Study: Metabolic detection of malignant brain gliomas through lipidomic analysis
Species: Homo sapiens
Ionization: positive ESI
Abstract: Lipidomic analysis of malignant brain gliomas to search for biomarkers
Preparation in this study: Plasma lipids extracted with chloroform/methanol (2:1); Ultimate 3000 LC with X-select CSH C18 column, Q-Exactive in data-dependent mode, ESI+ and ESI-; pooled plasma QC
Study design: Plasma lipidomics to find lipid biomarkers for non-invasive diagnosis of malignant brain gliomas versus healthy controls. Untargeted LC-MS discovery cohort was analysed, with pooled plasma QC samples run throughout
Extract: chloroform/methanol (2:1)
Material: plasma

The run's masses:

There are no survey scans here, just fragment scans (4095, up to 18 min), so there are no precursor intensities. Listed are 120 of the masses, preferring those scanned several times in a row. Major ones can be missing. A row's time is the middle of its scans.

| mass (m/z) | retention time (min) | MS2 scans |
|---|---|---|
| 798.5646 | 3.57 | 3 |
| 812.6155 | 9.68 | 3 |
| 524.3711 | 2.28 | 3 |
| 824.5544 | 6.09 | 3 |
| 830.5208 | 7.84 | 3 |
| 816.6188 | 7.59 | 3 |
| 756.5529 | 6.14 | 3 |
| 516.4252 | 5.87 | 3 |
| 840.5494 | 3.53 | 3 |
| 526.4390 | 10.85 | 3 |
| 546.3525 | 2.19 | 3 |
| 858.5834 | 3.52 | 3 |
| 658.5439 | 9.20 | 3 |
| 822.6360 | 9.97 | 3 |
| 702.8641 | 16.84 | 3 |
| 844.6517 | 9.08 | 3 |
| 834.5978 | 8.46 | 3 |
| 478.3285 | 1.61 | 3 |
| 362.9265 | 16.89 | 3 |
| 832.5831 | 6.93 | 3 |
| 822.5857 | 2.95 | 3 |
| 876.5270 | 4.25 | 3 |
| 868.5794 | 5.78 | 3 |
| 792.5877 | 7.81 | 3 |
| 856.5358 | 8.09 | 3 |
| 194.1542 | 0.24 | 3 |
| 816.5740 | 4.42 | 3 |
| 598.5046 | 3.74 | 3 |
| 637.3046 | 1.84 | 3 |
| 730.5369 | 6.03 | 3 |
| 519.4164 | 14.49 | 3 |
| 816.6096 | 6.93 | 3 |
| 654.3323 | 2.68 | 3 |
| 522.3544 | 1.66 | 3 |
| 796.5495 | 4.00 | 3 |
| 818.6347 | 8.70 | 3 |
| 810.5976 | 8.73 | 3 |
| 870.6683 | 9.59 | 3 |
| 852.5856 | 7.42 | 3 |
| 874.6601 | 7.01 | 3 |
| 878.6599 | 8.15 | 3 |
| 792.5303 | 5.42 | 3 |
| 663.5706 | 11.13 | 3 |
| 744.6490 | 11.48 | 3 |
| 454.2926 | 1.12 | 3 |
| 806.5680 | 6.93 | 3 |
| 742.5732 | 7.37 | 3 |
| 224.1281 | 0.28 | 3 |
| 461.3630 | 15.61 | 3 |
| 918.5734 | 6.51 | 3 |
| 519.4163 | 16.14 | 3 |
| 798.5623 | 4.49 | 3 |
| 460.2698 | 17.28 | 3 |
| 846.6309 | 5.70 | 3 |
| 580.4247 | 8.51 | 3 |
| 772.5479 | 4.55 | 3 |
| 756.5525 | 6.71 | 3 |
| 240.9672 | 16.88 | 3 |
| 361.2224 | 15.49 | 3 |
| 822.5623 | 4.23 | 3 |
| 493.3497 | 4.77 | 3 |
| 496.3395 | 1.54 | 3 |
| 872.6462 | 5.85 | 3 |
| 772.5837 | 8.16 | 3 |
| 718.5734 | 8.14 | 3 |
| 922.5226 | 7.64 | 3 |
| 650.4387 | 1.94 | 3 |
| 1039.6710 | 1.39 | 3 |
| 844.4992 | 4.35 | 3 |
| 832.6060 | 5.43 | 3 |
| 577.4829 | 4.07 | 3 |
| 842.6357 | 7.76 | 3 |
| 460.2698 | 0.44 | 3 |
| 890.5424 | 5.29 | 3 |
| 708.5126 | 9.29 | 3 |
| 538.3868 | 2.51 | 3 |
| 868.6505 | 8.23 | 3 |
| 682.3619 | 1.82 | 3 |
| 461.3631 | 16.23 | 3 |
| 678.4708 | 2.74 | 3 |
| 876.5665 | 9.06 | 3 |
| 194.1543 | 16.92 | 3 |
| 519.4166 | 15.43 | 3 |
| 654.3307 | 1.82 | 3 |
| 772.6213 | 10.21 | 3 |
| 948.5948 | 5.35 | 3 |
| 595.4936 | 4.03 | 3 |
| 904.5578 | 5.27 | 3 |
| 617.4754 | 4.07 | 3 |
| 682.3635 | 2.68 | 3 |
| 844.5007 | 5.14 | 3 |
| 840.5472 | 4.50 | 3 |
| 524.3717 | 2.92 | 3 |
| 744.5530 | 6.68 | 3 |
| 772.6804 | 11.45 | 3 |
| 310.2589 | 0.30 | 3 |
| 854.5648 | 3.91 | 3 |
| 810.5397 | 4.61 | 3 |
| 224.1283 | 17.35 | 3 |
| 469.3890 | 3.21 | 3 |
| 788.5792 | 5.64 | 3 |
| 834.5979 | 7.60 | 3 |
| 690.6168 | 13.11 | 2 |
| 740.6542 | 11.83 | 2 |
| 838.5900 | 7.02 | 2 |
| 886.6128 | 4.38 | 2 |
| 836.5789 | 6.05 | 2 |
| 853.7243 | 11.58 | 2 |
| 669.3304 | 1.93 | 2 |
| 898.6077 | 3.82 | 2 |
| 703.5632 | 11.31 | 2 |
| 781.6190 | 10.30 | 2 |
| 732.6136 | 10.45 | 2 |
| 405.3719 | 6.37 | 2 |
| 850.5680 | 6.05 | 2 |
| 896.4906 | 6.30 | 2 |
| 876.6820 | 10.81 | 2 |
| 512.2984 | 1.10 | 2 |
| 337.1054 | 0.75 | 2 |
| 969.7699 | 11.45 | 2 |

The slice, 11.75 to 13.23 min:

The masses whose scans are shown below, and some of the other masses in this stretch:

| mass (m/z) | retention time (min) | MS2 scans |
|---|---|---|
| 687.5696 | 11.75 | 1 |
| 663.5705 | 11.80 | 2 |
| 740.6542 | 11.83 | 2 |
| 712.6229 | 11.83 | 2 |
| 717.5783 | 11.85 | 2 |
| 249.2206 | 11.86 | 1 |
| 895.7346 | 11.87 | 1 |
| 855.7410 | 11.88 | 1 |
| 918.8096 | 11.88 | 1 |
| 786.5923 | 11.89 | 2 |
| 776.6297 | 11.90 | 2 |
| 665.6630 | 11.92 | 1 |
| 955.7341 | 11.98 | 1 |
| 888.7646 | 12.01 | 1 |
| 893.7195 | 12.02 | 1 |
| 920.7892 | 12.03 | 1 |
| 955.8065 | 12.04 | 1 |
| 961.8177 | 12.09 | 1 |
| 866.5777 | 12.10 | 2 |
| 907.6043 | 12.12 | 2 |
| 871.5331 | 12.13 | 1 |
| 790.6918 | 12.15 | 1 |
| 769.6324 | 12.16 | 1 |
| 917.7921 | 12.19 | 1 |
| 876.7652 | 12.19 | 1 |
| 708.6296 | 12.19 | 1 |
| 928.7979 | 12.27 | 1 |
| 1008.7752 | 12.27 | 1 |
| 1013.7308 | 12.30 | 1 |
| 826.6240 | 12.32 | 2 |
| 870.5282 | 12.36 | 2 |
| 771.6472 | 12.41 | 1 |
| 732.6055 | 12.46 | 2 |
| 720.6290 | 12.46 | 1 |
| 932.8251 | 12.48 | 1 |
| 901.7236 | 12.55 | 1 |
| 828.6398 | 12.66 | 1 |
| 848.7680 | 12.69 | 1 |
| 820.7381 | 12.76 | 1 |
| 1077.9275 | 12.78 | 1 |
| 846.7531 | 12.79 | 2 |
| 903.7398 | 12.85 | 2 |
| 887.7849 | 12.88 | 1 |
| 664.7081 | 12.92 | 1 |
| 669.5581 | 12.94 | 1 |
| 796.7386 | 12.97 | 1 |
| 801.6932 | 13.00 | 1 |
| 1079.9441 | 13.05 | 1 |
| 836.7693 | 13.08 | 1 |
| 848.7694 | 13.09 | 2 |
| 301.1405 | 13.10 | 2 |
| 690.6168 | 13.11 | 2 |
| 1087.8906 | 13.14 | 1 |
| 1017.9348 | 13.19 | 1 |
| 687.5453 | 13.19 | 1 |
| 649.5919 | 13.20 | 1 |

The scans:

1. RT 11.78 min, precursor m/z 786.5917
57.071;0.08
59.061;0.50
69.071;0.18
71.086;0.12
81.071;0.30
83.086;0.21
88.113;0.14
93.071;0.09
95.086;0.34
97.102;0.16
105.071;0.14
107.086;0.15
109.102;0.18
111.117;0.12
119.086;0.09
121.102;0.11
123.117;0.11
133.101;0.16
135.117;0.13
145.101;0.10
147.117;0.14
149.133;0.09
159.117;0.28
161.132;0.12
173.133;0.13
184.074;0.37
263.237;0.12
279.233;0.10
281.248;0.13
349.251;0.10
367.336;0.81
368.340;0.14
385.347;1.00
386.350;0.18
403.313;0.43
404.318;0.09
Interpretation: By mass alone: 173.133 C13H17+, 161.132 C12H17+, 159.117 C12H15+, 149.133 C11H17+, 147.117 C11H15+, 145.101 C11H13+, 135.117 C10H15+, 133.101 C10H13+, 123.117 C9H15+, 121.102 C9H13+, 119.086 C9H11+, 111.117 C8H15+, 109.102 C8H13+, 107.086 C8H11+, 105.071 C8H9+, 97.102 C7H13+, 95.086 C7H11+, 93.071 C7H9+, 88.113 C5H14N+, 83.086 C6H11+, 81.071 C6H9+, 71.086 C5H11+, 69.071 C5H9+, 59.061 C2H7N2+, 57.071 C4H9+.

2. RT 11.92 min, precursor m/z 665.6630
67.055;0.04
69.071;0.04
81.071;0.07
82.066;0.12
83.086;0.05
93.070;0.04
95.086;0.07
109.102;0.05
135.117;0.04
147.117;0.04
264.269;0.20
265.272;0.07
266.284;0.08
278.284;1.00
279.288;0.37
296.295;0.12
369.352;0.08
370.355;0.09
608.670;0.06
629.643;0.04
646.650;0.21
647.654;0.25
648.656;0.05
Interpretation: Tentatively the lipid Cer 43:1;O2 (C43H85NO3, [M+H]+). The selected precursor is its M+1 isotope peak. Estimated probability 0.52.

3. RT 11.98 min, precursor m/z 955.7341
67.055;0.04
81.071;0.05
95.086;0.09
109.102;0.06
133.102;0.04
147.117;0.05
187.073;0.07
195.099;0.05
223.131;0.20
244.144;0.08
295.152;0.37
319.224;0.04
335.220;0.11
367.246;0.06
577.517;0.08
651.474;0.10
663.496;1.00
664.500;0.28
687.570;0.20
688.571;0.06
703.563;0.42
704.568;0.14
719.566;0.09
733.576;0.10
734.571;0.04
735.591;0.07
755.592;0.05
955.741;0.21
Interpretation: By mass alone: 109.102 C8H13+, 95.086 C7H11+, 81.071 C6H9+.

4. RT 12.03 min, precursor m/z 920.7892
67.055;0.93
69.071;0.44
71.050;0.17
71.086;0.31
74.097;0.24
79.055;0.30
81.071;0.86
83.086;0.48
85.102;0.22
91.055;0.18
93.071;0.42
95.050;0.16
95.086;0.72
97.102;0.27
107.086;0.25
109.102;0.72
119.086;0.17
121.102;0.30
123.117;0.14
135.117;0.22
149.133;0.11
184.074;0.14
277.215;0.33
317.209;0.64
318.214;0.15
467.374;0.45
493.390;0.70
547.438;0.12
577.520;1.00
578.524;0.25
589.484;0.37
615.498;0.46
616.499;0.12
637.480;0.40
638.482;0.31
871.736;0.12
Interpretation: By mass alone: 149.133 C11H17+, 135.117 C10H15+, 123.117 C9H15+, 121.102 C9H13+, 119.086 C9H11+, 109.102 C8H13+, 107.086 C8H11+, 97.102 C7H13+, 95.086 C7H11+, 93.071 C7H9+, 91.055 C7H7+, 85.102 C6H13+, 83.086 C6H11+, 81.071 C6H9+, 79.055 C6H7+, 74.097 C4H12N+, 71.086 C5H11+, 71.050 C4H7O+, 69.071 C5H9+, 67.055 C5H7+. Commonly read as 91.055 (benzyl or tropylium), though other structures fit.

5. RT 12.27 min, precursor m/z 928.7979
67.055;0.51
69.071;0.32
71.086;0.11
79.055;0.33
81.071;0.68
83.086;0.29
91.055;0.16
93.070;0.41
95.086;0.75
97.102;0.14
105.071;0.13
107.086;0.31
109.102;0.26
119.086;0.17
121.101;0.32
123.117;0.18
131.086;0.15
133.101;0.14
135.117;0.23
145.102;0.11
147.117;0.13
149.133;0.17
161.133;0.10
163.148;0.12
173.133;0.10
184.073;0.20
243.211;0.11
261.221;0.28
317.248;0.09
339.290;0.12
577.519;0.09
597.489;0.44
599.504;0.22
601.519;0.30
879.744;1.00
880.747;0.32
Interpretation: Best ion formula, uncertain: C58H106NO7+. Estimated probability 0.59.
Peak assignments: 879.744 = C57H99O6+; 601.519 = C39H69O4+; 599.504 = C39H67O4+; 597.489 = C39H65O4+; 577.519 = C37H69O4+; 339.290 = C21H39O3+; 317.248 = C21H33O2+; 261.221 = C18H29O+; 243.211 = C18H27+; 173.133 = C13H17+; 163.148 = C12H19+; 161.133 = C12H17+; 149.133 = C11H17+; 147.117 = C11H15+; 145.102 = C11H13+; 135.117 = C10H15+; 133.101 = C10H13+; 131.086 = C10H11+; 123.117 = C9H15+; 121.101 = C9H13+; 119.086 = C9H11+; 109.102 = C8H13+; 107.086 = C8H11+; 105.071 = C8H9+; 97.102 = C7H13+; 95.086 = C7H11+; 93.070 = C7H9+; 91.055 = C7H7+; 83.086 = C6H11+; 81.071 = C6H9+; 79.055 = C6H7+; 71.086 = C5H11+; 69.071 = C5H9+; 67.055 = C5H7+

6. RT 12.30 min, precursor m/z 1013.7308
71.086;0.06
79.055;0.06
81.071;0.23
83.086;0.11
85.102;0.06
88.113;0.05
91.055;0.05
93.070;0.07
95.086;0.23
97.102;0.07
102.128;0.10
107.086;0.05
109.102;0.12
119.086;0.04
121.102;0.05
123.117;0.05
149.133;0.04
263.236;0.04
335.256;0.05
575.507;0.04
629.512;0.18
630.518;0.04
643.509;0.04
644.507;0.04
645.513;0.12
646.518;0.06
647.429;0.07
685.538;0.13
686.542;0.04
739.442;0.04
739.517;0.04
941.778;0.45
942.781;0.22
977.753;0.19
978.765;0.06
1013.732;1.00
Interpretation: By mass alone: 149.133 C11H17+, 123.117 C9H15+, 121.102 C9H13+, 119.086 C9H11+, 109.102 C8H13+, 107.086 C8H11+, 102.128 C6H16N+, 97.102 C7H13+, 95.086 C7H11+, 93.070 C7H9+, 91.055 C7H7+, 88.113 C5H14N+, 85.102 C6H13+, 83.086 C6H11+, 81.071 C6H9+, 79.055 C6H7+, 71.086 C5H11+.

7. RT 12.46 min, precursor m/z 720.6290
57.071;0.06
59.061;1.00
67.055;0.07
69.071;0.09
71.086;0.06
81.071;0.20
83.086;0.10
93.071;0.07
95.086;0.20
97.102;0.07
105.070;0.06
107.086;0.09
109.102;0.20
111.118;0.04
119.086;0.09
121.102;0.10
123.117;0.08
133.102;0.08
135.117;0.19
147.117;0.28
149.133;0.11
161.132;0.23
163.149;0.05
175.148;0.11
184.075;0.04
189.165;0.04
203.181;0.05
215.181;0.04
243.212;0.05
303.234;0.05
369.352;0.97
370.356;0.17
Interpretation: Ion C48H82NO3+, likely [M+NH4]+ of C48H78O3; structure open. Estimated probability 0.97. Class: Steroids and steroid derivatives.
Peak assignments: 369.352 = C27H45+; 303.234 = C20H31O2+; 243.212 = C18H27+; 215.181 = C16H23+; 203.181 = C15H23+; 189.165 = C14H21+; 175.148 = C13H19+; 163.149 = C12H19+; 161.132 = C12H17+; 149.133 = C11H17+; 147.117 = C11H15+; 135.117 = C10H15+; 133.102 = C10H13+; 123.117 = C9H15+; 121.102 = C9H13+; 119.086 = C9H11+; 111.118 = C8H15+; 109.102 = C8H13+; 107.086 = C8H11+; 105.070 = C8H9+; 97.102 = C7H13+; 95.086 = C7H11+; 93.071 = C7H9+; 83.086 = C6H11+; 81.071 = C6H9+; 71.086 = C5H11+; 69.071 = C5H9+; 67.055 = C5H7+; 57.071 = C4H9+

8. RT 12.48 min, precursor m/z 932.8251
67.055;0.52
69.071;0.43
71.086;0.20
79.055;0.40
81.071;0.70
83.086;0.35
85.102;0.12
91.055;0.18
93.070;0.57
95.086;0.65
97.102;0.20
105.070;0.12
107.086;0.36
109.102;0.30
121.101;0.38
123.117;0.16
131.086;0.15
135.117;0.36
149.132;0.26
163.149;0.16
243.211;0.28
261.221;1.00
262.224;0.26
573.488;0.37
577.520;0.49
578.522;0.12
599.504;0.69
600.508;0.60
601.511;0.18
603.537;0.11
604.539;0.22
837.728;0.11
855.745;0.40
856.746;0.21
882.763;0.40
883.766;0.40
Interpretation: Best ion formula, uncertain: C58H110NO7+.
Peak assignments: 855.745 = C55H99O6+; 603.537 = C39H71O4+; 577.520 = C37H69O4+; 573.488 = C37H65O4+; 261.221 = C18H29O+; 243.211 = C18H27+; 163.149 = C12H19+; 149.132 = C11H17+; 135.117 = C10H15+; 131.086 = C10H11+; 123.117 = C9H15+; 121.101 = C9H13+; 109.102 = C8H13+; 107.086 = C8H11+; 105.070 = C8H9+; 97.102 = C7H13+; 95.086 = C7H11+; 93.070 = C7H9+; 91.055 = C7H7+; 85.102 = C6H13+; 83.086 = C6H11+; 81.071 = C6H9+; 79.055 = C6H7+; 71.086 = C5H11+; 69.071 = C5H9+; 67.055 = C5H7+

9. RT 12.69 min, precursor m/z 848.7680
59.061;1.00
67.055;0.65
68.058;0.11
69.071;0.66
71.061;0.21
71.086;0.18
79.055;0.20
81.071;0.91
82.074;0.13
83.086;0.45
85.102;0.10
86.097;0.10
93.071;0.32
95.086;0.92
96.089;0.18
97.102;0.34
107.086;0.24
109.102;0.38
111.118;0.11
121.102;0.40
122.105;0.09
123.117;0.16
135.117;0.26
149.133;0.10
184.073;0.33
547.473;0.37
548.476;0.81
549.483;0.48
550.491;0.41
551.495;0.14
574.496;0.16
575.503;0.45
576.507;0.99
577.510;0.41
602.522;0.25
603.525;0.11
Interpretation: By mass alone: 149.133 C11H17+, 135.117 C10H15+, 123.117 C9H15+, 121.102 C9H13+, 111.118 C8H15+, 109.102 C8H13+, 107.086 C8H11+, 97.102 C7H13+, 95.086 C7H11+, 93.071 C7H9+, 86.097 C5H12N+, 85.102 C6H13+, 83.086 C6H11+, 81.071 C6H9+, 79.055 C6H7+, 71.086 C5H11+, 71.061 C3H7N2+, 69.071 C5H9+, 67.055 C5H7+, 59.061 C2H7N2+.

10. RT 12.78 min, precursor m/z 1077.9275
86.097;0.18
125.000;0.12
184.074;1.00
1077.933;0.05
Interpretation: Best ion formula, uncertain: C65H126N2O7P+. Estimated probability 0.64.
Peak assignments: 1077.933 = C65H126N2O7P+ precursor; 125.000 = C2H6O4P+; 86.097 = C5H12N+

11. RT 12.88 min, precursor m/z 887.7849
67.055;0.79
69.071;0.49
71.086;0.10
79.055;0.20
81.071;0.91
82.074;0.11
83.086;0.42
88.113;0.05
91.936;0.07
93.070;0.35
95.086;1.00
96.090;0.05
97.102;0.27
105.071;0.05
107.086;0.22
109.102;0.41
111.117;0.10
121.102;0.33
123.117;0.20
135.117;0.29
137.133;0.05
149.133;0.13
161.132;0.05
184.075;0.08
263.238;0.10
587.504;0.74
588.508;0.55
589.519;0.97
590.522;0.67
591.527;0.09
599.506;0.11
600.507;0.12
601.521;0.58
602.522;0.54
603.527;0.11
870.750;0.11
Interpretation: Best ion formula, uncertain: C56H104NO6+.

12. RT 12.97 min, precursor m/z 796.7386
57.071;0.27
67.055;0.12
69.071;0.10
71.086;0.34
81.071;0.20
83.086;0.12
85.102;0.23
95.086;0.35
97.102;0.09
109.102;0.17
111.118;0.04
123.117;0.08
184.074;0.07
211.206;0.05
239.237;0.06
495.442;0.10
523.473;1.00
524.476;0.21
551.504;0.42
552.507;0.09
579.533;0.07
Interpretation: [M+NH4]+ of TG 46:0, C49H94O6 (rule-based lipid annotation).
Peak assignments: 551.504 = C35H67O4+; 523.473 = C33H63O4+; 495.442 = C31H59O4+; 239.237 = C16H31O+; 211.206 = C14H27O+; 123.117 = C9H15+; 111.118 = C8H15+; 109.102 = C8H13+; 97.102 = C7H13+; 95.086 = C7H11+; 85.102 = C6H13+; 83.086 = C6H11+; 81.071 = C6H9+; 71.086 = C5H11+; 69.071 = C5H9+; 67.055 = C5H7+; 57.071 = C4H9+

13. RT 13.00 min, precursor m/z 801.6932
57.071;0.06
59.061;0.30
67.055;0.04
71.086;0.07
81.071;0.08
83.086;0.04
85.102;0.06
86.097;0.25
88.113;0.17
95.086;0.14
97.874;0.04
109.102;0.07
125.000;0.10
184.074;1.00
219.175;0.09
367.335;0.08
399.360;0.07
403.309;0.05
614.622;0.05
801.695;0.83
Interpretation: Elutes with scan 12, and together they fit one molecule, C49H94O6, as [M+NH4]+ there and [M+Na]+ here. From this scan alone: By mass alone: 109.102 C8H13+, 95.086 C7H11+, 88.113 C5H14N+, 86.097 C5H12N+, 85.102 C6H13+, 81.071 C6H9+, 71.086 C5H11+, 59.061 C2H7N2+, 57.071 C4H9+.

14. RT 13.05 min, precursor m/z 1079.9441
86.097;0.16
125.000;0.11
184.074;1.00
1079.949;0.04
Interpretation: Best ion formula, uncertain: C65H128N2O7P+. Estimated probability 0.71.
Peak assignments: 1079.949 = C65H128N2O7P+ precursor; 125.000 = C2H6O4P+; 86.097 = C5H12N+

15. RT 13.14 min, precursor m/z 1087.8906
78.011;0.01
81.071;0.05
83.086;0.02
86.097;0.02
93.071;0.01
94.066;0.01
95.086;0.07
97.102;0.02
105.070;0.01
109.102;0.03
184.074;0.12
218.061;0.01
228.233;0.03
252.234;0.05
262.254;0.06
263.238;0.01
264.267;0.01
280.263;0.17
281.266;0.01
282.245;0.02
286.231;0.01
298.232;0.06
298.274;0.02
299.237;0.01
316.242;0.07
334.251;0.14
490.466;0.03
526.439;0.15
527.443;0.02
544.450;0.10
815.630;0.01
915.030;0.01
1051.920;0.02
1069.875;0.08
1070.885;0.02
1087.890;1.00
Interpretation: The ion at 544.450 would be the monomer if this is a proton-bound dimer. By mass alone: 109.102 C8H13+, 105.070 C8H9+, 97.102 C7H13+, 95.086 C7H11+, 94.066 C6H8N+, 93.071 C7H9+, 86.097 C5H12N+, 83.086 C6H11+, 81.071 C6H9+.

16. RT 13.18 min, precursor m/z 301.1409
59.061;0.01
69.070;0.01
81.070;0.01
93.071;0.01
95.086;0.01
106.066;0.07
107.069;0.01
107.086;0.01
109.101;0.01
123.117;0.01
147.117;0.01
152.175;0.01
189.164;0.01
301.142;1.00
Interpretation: Best ion formula, uncertain: C16H22NaO4+.

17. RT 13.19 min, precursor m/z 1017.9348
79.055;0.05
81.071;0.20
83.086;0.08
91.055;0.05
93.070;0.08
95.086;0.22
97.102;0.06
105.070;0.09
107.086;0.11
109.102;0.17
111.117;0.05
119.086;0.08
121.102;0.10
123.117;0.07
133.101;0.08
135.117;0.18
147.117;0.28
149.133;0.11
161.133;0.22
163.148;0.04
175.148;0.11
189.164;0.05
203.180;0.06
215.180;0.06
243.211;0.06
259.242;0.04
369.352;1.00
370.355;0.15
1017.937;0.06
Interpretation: By mass alone: 161.133 C12H17+, 149.133 C11H17+, 147.117 C11H15+, 135.117 C10H15+, 133.101 C10H13+, 123.117 C9H15+, 121.102 C9H13+, 119.086 C9H11+, 109.102 C8H13+, 107.086 C8H11+, 105.070 C8H9+, 97.102 C7H13+, 95.086 C7H11+, 93.070 C7H9+, 83.086 C6H11+, 81.071 C6H9+.

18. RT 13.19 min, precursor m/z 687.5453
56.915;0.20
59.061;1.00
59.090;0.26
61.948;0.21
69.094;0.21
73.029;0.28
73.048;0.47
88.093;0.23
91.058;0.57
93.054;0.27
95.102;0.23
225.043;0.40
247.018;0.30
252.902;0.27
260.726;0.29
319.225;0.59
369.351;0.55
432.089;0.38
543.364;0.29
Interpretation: Ion formula C45H76KO2+; adduct and structure open. This ion alone may not settle the call.

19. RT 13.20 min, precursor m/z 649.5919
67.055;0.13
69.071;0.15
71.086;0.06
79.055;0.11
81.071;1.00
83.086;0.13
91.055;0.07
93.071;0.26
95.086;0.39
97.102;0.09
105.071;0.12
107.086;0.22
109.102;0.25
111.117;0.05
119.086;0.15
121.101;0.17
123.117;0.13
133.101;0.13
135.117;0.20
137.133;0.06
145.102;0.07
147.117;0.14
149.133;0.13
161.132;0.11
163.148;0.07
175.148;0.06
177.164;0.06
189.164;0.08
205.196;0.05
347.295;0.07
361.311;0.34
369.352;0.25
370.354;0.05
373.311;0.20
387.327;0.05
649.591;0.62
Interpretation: Tentatively the lipid CE 18:2 (C45H76O2, [M+H]+). Estimated probability 0.54.
Peak assignments: 649.591 = C45H77O2+ precursor; 387.327 = C26H43O2+; 373.311 = C25H41O2+; 369.352 = C27H45+; 361.311 = C24H41O2+; 347.295 = C23H39O2+; 205.196 = C15H25+; 189.164 = C14H21+; 177.164 = C13H21+; 175.148 = C13H19+; 163.148 = C12H19+; 161.132 = C12H17+; 149.133 = C11H17+; 147.117 = C11H15+; 145.102 = C11H13+; 137.133 = C10H17+; 135.117 = C10H15+; 133.101 = C10H13+; 123.117 = C9H15+; 121.101 = C9H13+; 119.086 = C9H11+; 111.117 = C8H15+; 109.102 = C8H13+; 107.086 = C8H11+; 105.071 = C8H9+; 97.102 = C7H13+; 95.086 = C7H11+; 93.071 = C7H9+; 91.055 = C7H7+; 83.086 = C6H11+; 81.071 = C6H9+; 79.055 = C6H7+; 71.086 = C5H11+; 69.071 = C5H9+; 67.055 = C5H7+

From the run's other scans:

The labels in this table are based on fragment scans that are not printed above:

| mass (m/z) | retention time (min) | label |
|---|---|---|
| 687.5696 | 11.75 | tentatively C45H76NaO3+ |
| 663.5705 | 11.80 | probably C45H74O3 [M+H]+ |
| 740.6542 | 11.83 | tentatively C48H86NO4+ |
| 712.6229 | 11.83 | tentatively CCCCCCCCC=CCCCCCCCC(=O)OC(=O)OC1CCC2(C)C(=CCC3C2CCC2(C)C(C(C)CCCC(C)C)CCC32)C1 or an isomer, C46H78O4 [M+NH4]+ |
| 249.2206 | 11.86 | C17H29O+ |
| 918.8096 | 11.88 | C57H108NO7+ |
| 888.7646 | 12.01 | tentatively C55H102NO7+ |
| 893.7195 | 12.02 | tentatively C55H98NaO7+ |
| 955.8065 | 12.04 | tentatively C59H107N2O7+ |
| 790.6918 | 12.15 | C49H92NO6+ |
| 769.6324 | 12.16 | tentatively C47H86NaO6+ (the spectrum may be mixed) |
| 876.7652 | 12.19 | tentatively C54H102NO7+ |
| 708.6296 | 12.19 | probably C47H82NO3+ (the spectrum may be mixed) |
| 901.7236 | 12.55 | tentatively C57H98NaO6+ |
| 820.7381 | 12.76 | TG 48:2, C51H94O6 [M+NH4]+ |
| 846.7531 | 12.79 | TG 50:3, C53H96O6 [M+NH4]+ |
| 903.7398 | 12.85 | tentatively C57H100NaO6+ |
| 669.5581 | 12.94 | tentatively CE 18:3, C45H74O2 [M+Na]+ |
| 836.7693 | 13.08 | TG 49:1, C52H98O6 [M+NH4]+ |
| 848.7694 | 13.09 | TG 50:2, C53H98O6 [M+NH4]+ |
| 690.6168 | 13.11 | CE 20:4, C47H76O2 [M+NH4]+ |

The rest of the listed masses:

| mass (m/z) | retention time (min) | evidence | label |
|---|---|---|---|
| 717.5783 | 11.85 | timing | probably [M+Na]+ of the molecule that gives 712.6229 (C46H78O4) |
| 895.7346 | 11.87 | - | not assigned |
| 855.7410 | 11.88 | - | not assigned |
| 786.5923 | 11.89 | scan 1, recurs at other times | not assigned (perhaps background, or a peak's tail) |
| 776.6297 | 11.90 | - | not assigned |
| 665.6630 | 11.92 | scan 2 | perhaps an isotope peak of C43H86NO3+ |
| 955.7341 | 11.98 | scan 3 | not assigned |
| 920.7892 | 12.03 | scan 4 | not assigned |
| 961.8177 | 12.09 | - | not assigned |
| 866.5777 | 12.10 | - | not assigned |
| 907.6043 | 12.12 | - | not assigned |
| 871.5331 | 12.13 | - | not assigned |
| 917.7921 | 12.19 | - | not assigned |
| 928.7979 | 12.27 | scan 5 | tentatively C58H106NO7+ |
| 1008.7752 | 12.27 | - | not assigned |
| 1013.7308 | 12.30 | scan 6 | not assigned |
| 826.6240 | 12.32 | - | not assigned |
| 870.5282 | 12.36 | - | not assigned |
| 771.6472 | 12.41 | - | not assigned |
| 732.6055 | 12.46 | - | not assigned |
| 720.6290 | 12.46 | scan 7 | probably C48H78O3 [M+NH4]+ |
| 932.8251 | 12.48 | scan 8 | tentatively C58H110NO7+ |
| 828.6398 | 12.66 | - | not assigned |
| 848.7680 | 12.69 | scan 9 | not assigned |
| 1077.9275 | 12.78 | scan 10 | tentatively C65H126N2O7P+ |
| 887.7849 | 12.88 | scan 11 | perhaps an isotope peak of C56H104NO6+ |
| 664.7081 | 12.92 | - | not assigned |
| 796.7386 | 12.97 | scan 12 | TG 46:0, C49H94O6 [M+NH4]+ |
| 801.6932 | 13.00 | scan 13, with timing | probably [M+Na]+ of the molecule that gives 796.7386 (TG 46:0) |
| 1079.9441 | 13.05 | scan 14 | tentatively C65H128N2O7P+ |
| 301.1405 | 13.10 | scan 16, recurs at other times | tentatively C16H22NaO4+ (perhaps background, or a peak's tail) |
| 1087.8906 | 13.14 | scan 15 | not assigned |
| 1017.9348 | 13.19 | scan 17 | not assigned |
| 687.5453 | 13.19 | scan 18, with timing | probably [M+K]+ of the molecule that gives 649.5919 (tentatively CE 18:2) |
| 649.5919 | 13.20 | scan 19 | tentatively CE 18:2, C45H76O2 [M+H]+ |

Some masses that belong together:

- At 11.83 min, 2 masses probably come from one molecule, tentatively CCCCCCCCC=CCCCCCCCC(=O)OC(=O)OC1CCC2(C)C(=CCC3C2CCC2(C)C(C(C)CCCC(C)C)CCC32)C1 or an isomer (C46H78O4): 712.6229 [M+NH4]+ and 717.5783 [M+Na]+.
- At 12.97 min, 2 masses probably come from one molecule, TG 46:0 (C49H94O6): 796.7386 [M+NH4]+ and 801.6932 [M+Na]+.
- At 13.20 min, 2 masses probably come from one molecule, tentatively CE 18:2 (C45H76O2): 649.5919 [M+H]+ and 687.5453 [M+K]+.